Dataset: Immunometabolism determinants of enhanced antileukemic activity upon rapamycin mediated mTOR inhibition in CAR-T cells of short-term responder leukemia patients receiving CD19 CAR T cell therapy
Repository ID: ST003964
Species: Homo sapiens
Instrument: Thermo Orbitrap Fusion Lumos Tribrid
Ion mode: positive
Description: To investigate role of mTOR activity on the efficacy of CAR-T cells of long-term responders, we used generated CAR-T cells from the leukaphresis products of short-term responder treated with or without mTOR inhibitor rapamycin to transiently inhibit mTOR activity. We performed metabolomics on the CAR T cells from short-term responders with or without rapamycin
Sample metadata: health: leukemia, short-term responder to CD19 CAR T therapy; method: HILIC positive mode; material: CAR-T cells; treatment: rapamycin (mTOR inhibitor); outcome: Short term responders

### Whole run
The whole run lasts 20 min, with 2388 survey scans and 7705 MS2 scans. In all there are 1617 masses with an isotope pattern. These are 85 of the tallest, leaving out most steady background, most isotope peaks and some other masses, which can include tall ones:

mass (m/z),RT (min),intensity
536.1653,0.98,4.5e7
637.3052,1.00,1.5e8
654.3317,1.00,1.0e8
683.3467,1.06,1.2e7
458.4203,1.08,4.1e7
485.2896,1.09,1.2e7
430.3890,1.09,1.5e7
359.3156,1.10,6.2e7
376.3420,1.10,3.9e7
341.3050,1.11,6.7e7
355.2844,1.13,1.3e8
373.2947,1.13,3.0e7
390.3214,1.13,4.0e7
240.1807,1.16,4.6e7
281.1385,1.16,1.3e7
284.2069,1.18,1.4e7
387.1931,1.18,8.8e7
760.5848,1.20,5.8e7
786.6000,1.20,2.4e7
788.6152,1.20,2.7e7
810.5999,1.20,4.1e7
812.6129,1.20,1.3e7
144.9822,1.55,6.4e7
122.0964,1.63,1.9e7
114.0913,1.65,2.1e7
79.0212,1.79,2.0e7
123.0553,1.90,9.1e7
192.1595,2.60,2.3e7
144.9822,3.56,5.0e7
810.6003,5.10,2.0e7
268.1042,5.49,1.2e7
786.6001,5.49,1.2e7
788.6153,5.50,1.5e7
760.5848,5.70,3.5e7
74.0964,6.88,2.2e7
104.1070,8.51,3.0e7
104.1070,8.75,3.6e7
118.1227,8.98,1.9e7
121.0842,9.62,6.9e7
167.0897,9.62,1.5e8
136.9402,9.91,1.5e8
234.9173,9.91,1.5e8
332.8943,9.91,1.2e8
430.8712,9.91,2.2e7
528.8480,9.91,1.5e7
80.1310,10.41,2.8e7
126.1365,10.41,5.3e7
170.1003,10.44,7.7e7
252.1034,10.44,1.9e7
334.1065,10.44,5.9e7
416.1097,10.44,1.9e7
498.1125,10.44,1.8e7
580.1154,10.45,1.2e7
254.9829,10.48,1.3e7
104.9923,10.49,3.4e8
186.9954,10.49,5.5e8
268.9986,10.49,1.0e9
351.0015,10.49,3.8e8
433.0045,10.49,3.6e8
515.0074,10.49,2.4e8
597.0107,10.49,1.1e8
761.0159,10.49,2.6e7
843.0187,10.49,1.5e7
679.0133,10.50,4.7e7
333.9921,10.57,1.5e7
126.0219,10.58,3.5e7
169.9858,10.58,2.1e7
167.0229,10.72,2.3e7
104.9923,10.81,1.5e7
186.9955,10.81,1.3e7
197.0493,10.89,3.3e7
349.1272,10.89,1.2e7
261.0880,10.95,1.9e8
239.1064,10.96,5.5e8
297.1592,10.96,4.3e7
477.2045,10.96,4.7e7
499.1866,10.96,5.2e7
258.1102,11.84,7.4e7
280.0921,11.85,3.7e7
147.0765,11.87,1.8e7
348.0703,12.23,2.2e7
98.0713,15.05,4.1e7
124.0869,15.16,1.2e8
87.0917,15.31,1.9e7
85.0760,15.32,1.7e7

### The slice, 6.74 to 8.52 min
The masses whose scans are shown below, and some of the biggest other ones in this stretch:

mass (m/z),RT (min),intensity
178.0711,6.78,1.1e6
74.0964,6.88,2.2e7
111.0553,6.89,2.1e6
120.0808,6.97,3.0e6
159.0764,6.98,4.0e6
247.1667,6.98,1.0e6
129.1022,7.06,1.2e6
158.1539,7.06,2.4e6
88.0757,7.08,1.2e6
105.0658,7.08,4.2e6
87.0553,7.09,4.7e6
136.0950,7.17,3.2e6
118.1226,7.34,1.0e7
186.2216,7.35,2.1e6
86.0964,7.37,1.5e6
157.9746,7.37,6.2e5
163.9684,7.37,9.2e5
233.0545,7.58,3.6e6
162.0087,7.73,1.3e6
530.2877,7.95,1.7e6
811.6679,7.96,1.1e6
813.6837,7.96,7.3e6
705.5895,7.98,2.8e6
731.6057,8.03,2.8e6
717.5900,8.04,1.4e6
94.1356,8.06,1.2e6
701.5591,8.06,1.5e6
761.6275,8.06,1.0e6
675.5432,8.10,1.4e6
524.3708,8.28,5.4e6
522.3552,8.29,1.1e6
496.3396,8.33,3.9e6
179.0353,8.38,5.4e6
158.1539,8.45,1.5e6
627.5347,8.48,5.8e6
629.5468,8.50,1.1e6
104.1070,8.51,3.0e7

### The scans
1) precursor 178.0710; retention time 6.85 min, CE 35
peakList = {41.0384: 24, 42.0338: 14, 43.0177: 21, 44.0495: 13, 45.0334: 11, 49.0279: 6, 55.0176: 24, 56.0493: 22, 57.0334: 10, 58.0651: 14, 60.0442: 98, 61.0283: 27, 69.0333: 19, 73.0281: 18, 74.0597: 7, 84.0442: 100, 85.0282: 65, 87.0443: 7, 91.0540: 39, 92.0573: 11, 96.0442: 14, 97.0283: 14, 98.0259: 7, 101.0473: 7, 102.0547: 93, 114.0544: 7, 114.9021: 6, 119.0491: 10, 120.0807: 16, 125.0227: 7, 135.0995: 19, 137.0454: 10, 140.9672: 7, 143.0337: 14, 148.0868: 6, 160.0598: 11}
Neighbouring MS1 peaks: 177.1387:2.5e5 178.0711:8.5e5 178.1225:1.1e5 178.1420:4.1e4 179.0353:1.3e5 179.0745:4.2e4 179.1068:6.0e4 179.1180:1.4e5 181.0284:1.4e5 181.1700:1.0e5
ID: Composition C6H12NO5+; not identified further.
Fragment ions: 41.0384 = C3H5+ loss of C3H7NO5; 42.0338 = C2H4N+ loss of C4H8O5; 43.0177 = C2H3O+ loss of C4H9NO4; 44.0495 = C2H6N+ loss of C4H6O5; 45.0334 = C2H5O+ loss of C4H7NO4; 49.0279 = CH5O2+ loss of C5H7NO3; 55.0176 = C3H3O+ loss of C3H9NO4; 56.0493 = C3H6N+ loss of C3H6O5; 57.0334 = C3H5O+ loss of C3H7NO4; 58.0651 = C3H8N+ loss of C3H4O5; 60.0442 = C2H6NO+ loss of C4H6O4; 61.0283 = C2H5O2+ loss of C4H7NO3; 69.0333 = C4H5O+ loss of C2H7NO4; 73.0281 = C3H5O2+ loss of C3H7NO3; 74.0597 = C3H8NO+ loss of C3H4O4; 84.0442 = C4H6NO+ loss of C2H6O4; 85.0282 = C4H5O2+ loss of C2H7NO3; 87.0443 = C4H7O2+ loss of C2H5NO3; 96.0442 = C5H6NO+; 97.0283 = C5H5O2+; 102.0547 = C4H8NO2+ loss of C2H4O3; 114.0544 = C5H8NO2+ loss of CH2O2 + H2O; 125.0227 = C6H5O3+ loss of 2 H2O + NH3; 143.0337 = C6H7O4+ loss of H2O + NH3; 160.0598 = C6H10NO4+ loss of H2O

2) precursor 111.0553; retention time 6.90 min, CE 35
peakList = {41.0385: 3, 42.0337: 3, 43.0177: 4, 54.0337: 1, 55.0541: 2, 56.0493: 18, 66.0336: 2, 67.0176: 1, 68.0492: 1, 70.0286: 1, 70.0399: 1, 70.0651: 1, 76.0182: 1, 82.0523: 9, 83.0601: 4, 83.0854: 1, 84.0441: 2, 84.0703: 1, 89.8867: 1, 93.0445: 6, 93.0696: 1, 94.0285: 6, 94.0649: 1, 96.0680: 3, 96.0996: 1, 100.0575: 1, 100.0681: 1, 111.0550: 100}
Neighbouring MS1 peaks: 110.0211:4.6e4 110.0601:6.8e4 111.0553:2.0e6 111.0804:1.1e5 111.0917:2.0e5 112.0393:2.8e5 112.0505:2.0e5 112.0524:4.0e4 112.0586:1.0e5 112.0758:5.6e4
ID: Composition C5H7N2O+; not identified further. Possibly formed in the source.
Fragment ions: 41.0385 = C3H5+ loss of C2H2N2O; 42.0337 = C2H4N+ loss of C3H3NO; 43.0177 = C2H3O+ loss of C3H4N2; 54.0337 = C3H4N+ loss of C2H3NO; 55.0541 = C4H7+ loss of CN2O; 56.0493 = C3H6N+ loss of C2HNO; 66.0336 = C4H4N+ loss of CH3NO; 67.0176 = C4H3O+ loss of CH4N2; 68.0492 = C4H6N+ loss of HNCO; 70.0286 = C3H4NO+ loss of C2H3N; 83.0601 = C4H7N2+ loss of CO; 84.0441 = C4H6NO+ loss of HCN; 93.0445 = C5H5N2+ loss of H2O; 94.0285 = C5H4NO+ loss of NH3; 111.0550 = C5H7N2O+ (precursor)

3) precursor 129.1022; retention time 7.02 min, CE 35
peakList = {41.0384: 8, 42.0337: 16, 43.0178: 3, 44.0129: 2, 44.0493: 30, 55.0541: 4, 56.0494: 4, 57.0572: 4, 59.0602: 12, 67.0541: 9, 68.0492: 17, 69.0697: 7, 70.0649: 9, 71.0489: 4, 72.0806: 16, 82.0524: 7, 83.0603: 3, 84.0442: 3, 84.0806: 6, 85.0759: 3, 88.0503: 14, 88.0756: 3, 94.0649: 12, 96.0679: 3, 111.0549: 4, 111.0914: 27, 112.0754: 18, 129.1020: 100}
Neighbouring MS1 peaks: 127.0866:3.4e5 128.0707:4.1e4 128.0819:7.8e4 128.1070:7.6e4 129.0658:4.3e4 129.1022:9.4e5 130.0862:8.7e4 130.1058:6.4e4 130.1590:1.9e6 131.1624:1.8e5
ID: Composition C6H13N2O+; not identified further.
Fragment ions: 41.0384 = C3H5+ loss of C3H8N2O; 42.0337 = C2H4N+ loss of C4H9NO; 43.0178 = C2H3O+ loss of C4H10N2; 44.0129 = CH2NO+ loss of C5H11N; 44.0493 = C2H6N+ loss of C4H7NO; 55.0541 = C4H7+ loss of C2H6N2O; 56.0494 = C3H6N+ loss of C3H7NO; 59.0602 = C2H7N2+ loss of C4H6O; 67.0541 = C5H7+ loss of CH6N2O; 68.0492 = C4H6N+ loss of C2H7NO; 69.0697 = C5H9+ loss of CH4N2O; 70.0649 = C4H8N+ loss of C2H5NO; 71.0489 = C4H7O+ loss of C2H6N2; 72.0806 = C4H10N+ loss of C2H3NO; 83.0603 = C4H7N2+ loss of C2H6O; 84.0442 = C4H6NO+ loss of C2H7N; 84.0806 = C5H10N+ loss of CH3NO; 85.0759 = C4H9N2+ loss of C2H4O; 88.0756 = C4H10NO+ loss of C2H3N; 94.0649 = C6H8N+ loss of H2O + NH3; 111.0914 = C6H11N2+ loss of H2O; 112.0754 = C6H10NO+ loss of NH3; 129.1020 = C6H13N2O+ (precursor)

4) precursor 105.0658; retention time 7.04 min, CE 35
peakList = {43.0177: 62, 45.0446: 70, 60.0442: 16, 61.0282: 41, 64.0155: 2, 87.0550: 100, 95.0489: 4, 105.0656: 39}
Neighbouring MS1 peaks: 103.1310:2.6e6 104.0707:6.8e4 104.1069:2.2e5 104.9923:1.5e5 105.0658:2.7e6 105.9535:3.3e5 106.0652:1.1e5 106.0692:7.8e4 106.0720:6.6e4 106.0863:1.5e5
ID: C3H9N2O2+; most likely C3H8N2O2 as [M+H]+. No structure assigned.
Ranked candidates for C3H8N2O2 [M+H]+: 3-hydrazinylpropanoic acid, NNCCC(=O)O: 0.07; CN=NC(C)(O)O (in silico): 0.07; not listed: 0.86
Fragment ions: 43.0177 = C2H3O+ loss of CH6N2O; 60.0442 = C2H6NO+ loss of CH3NO; 61.0282 = C2H5O2+ loss of CH4N2; 87.0550 = C3H7N2O+ loss of H2O; 105.0656 = C3H9N2O2+ (precursor)

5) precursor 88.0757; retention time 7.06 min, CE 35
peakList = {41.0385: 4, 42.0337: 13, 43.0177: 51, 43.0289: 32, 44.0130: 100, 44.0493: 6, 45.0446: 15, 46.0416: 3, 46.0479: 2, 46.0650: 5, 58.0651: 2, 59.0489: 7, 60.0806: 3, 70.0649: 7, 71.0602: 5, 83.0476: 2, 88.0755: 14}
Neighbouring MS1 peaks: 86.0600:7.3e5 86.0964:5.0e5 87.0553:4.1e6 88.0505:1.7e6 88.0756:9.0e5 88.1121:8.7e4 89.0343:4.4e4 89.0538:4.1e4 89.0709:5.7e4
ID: C4H10NO+; most likely C4H9NO as [M+H]+. No structure assigned.
Fragment ions: 42.0337 = C2H4N+ loss of C2H6O; 43.0177 = C2H3O+ loss of C2H7N; 44.0130 = CH2NO+ loss of C3H8; 44.0493 = C2H6N+ loss of C2H4O; 46.0650 = C2H8N+ loss of C2H2O; 59.0489 = C3H7O+ loss of CH3N; 70.0649 = C4H8N+ loss of H2O; 88.0755 = C4H10NO+ (precursor)

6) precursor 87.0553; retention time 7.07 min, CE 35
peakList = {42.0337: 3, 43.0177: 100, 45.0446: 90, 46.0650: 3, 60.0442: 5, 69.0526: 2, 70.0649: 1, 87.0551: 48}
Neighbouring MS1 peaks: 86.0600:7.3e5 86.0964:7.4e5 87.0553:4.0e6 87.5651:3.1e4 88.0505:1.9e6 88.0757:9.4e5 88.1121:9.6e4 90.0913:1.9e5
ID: Comes out with scan 4, and the two masses fit one molecule, C3H8N2O2, as [M+H]+ there and [M+H-H2O]+ here. That would make the ion C3H7N2O+.
Fragment ions: 43.0177 = C2H3O+ loss of CH4N2; 60.0442 = C2H6NO+ loss of HCN; 87.0551 = C3H7N2O+ (precursor)

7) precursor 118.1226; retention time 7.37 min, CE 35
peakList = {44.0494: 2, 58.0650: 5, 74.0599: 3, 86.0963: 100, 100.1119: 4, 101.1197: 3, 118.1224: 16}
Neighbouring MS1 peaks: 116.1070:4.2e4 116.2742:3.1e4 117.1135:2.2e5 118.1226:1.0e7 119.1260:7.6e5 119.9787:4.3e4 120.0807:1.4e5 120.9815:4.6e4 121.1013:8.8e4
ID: Composition C6H16NO+; not identified further.
Fragment ions: 58.0650 = C3H8N+ loss of C3H8O; 86.0963 = C5H12N+ loss of CH4O; 118.1224 = C6H16NO+ (precursor)

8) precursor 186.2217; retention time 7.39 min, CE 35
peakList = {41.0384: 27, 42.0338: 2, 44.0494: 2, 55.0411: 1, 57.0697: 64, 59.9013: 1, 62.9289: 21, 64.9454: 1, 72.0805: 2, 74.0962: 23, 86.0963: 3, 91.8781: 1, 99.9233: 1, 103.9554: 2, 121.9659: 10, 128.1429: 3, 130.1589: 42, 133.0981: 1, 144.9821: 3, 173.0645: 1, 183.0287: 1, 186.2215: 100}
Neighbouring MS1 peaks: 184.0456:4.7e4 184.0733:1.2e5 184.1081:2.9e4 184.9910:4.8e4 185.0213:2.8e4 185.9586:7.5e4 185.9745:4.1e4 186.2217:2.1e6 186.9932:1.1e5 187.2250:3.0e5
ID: Composition C12H28N+; not identified further. Class: Organonitrogen compounds.
Fragment ions: 41.0384 = C3H5+; 57.0697 = C4H9+ loss of C8H19N; 74.0962 = C4H12N+ loss of C8H16; 86.0963 = C5H12N+ loss of C7H16; 128.1429 = C8H18N+ loss of C4H10; 130.1589 = C8H20N+ loss of C4H8; 186.2215 = C12H28N+ (precursor)

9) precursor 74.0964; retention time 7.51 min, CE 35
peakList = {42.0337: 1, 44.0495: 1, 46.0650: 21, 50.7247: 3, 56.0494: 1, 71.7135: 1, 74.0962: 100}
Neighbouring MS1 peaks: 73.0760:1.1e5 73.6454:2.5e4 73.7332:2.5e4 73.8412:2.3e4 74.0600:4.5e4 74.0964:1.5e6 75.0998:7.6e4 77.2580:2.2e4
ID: Composition C4H12N+; not identified further. Class: Organonitrogen compounds. Possibly formed in the source.
Fragment ions: 44.0495 = C2H6N+ loss of C2H6; 46.0650 = C2H8N+ loss of C2H4; 74.0962 = C4H12N+ (precursor)

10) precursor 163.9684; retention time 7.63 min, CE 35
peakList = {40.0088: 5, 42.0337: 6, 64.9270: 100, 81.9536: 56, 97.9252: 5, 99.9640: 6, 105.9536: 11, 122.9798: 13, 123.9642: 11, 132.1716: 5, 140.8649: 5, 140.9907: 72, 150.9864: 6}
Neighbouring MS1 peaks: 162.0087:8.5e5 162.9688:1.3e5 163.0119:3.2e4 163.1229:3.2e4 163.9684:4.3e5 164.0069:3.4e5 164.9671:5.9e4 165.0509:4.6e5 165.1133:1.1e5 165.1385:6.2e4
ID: Reads as inorganic or metal-containing ion.

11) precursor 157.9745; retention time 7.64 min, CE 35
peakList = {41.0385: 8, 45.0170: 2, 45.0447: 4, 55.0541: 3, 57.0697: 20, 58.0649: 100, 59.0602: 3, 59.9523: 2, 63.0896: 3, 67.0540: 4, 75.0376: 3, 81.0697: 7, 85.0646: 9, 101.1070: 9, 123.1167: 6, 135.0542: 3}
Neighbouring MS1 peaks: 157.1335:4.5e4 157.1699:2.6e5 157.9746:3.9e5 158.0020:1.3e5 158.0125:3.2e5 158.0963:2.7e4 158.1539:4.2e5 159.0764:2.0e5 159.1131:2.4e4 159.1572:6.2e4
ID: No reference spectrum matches. No confident formula. The spectrum may be mixed.

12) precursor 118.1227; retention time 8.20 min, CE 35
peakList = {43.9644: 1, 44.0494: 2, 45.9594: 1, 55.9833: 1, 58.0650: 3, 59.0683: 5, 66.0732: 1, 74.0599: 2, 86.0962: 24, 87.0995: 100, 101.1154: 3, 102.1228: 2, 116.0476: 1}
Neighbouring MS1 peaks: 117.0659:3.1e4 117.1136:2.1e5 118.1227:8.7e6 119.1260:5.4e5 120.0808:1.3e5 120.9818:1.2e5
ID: Tentative composition C6H16NO+. Much of the strong signal is not assigned to this ion.

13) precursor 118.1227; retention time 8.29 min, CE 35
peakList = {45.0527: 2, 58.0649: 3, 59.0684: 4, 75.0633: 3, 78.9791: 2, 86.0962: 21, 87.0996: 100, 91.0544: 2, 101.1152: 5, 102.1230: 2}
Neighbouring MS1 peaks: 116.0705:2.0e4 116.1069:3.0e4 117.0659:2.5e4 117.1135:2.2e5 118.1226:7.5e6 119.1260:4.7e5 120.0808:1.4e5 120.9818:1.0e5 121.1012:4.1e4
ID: Tentative composition C6H16NO+. Much of the strong signal is not assigned to this ion.

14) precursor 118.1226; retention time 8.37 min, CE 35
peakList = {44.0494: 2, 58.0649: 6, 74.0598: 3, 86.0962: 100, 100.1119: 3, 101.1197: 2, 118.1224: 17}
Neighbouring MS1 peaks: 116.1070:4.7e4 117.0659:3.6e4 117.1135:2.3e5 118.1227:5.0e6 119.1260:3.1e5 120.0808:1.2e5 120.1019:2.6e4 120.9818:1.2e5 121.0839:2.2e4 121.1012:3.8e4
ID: Composition C6H16NO+; not identified further.
Fragment ions: 58.0649 = C3H8N+ loss of C3H8O; 86.0962 = C5H12N+ loss of CH4O; 118.1224 = C6H16NO+ (precursor)

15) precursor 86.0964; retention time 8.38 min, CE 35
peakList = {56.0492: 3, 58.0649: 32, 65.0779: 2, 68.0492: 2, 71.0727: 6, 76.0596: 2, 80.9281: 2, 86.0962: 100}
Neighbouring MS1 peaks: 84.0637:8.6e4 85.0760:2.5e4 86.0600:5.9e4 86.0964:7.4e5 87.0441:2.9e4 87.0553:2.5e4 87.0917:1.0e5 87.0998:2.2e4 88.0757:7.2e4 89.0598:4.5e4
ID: This mass peaks at the same time as that of scan 7, which has this ion among its fragments, so it may be a piece formed before the scan. Without that clue: Composition C5H12N+; not identified further.
Fragment ions: 56.0492 = C3H6N+ loss of C2H6; 58.0649 = C3H8N+ loss of C2H4; 86.0962 = C5H12N+ (precursor)

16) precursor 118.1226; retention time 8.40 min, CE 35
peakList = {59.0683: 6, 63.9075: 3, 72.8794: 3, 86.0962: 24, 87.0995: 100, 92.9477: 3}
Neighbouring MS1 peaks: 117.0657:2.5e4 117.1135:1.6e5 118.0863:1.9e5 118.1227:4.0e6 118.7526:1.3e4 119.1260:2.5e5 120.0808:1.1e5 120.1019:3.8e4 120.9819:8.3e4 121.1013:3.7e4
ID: Tentative composition C6H16NO+. Much of the strong signal is not assigned to this ion.

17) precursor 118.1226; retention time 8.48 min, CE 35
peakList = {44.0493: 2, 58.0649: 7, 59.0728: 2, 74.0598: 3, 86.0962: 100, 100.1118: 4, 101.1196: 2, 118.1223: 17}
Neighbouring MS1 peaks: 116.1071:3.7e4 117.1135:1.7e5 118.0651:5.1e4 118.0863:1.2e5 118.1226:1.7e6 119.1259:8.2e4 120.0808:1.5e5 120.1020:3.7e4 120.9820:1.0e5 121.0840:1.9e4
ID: Composition C6H16NO+; not identified further.
Fragment ions: 58.0649 = C3H8N+ loss of C3H8O; 86.0962 = C5H12N+ loss of CH4O; 118.1223 = C6H16NO+ (precursor)

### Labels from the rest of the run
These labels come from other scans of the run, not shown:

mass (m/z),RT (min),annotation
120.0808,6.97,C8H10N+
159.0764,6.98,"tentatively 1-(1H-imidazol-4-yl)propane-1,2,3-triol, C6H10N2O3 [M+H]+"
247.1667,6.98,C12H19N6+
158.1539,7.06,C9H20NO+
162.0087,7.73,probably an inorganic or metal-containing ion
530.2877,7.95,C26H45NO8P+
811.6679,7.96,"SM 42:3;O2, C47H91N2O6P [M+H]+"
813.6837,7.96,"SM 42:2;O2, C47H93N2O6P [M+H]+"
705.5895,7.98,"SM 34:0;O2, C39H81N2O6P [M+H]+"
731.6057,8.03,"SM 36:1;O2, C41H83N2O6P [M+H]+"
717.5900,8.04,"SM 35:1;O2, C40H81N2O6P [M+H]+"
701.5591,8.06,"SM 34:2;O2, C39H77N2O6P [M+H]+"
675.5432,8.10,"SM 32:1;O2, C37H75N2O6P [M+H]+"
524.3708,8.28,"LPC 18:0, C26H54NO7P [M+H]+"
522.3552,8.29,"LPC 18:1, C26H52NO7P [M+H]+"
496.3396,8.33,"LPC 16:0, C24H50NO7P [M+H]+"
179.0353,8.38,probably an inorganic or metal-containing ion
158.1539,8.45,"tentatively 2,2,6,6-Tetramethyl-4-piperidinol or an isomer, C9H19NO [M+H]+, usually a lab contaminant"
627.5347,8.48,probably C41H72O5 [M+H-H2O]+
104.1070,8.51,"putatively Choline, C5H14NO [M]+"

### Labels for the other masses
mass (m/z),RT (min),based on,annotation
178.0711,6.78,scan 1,C6H12NO5+
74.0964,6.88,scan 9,C4H12N+
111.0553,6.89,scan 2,C5H7N2O+
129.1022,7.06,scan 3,C6H13N2O+
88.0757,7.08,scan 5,probably C4H9NO [M+H]+
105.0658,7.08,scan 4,probably C3H8N2O2 [M+H]+
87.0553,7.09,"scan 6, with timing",probably [M+H-H2O]+ of the molecule that gives 105.0658 (C3H8N2O2)
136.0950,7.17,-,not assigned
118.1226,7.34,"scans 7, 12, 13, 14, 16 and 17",C6H16NO+
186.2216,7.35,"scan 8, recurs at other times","C12H28N+ (perhaps background, or a peak's tail)"
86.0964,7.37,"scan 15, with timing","C5H12N+, probably an in-source fragment of the molecule that gives 118.1226 (C6H16NO+)"
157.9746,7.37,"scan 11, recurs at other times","not assigned (perhaps background, or a peak's tail)"
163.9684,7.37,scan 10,probably an inorganic or metal-containing ion
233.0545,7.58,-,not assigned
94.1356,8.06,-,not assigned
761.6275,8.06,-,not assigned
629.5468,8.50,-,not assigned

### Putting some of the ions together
- At 7.08 min, 2 masses probably come from one molecule, C3H8N2O2: 105.0658 [M+H]+ and 87.0553 [M+H-H2O]+.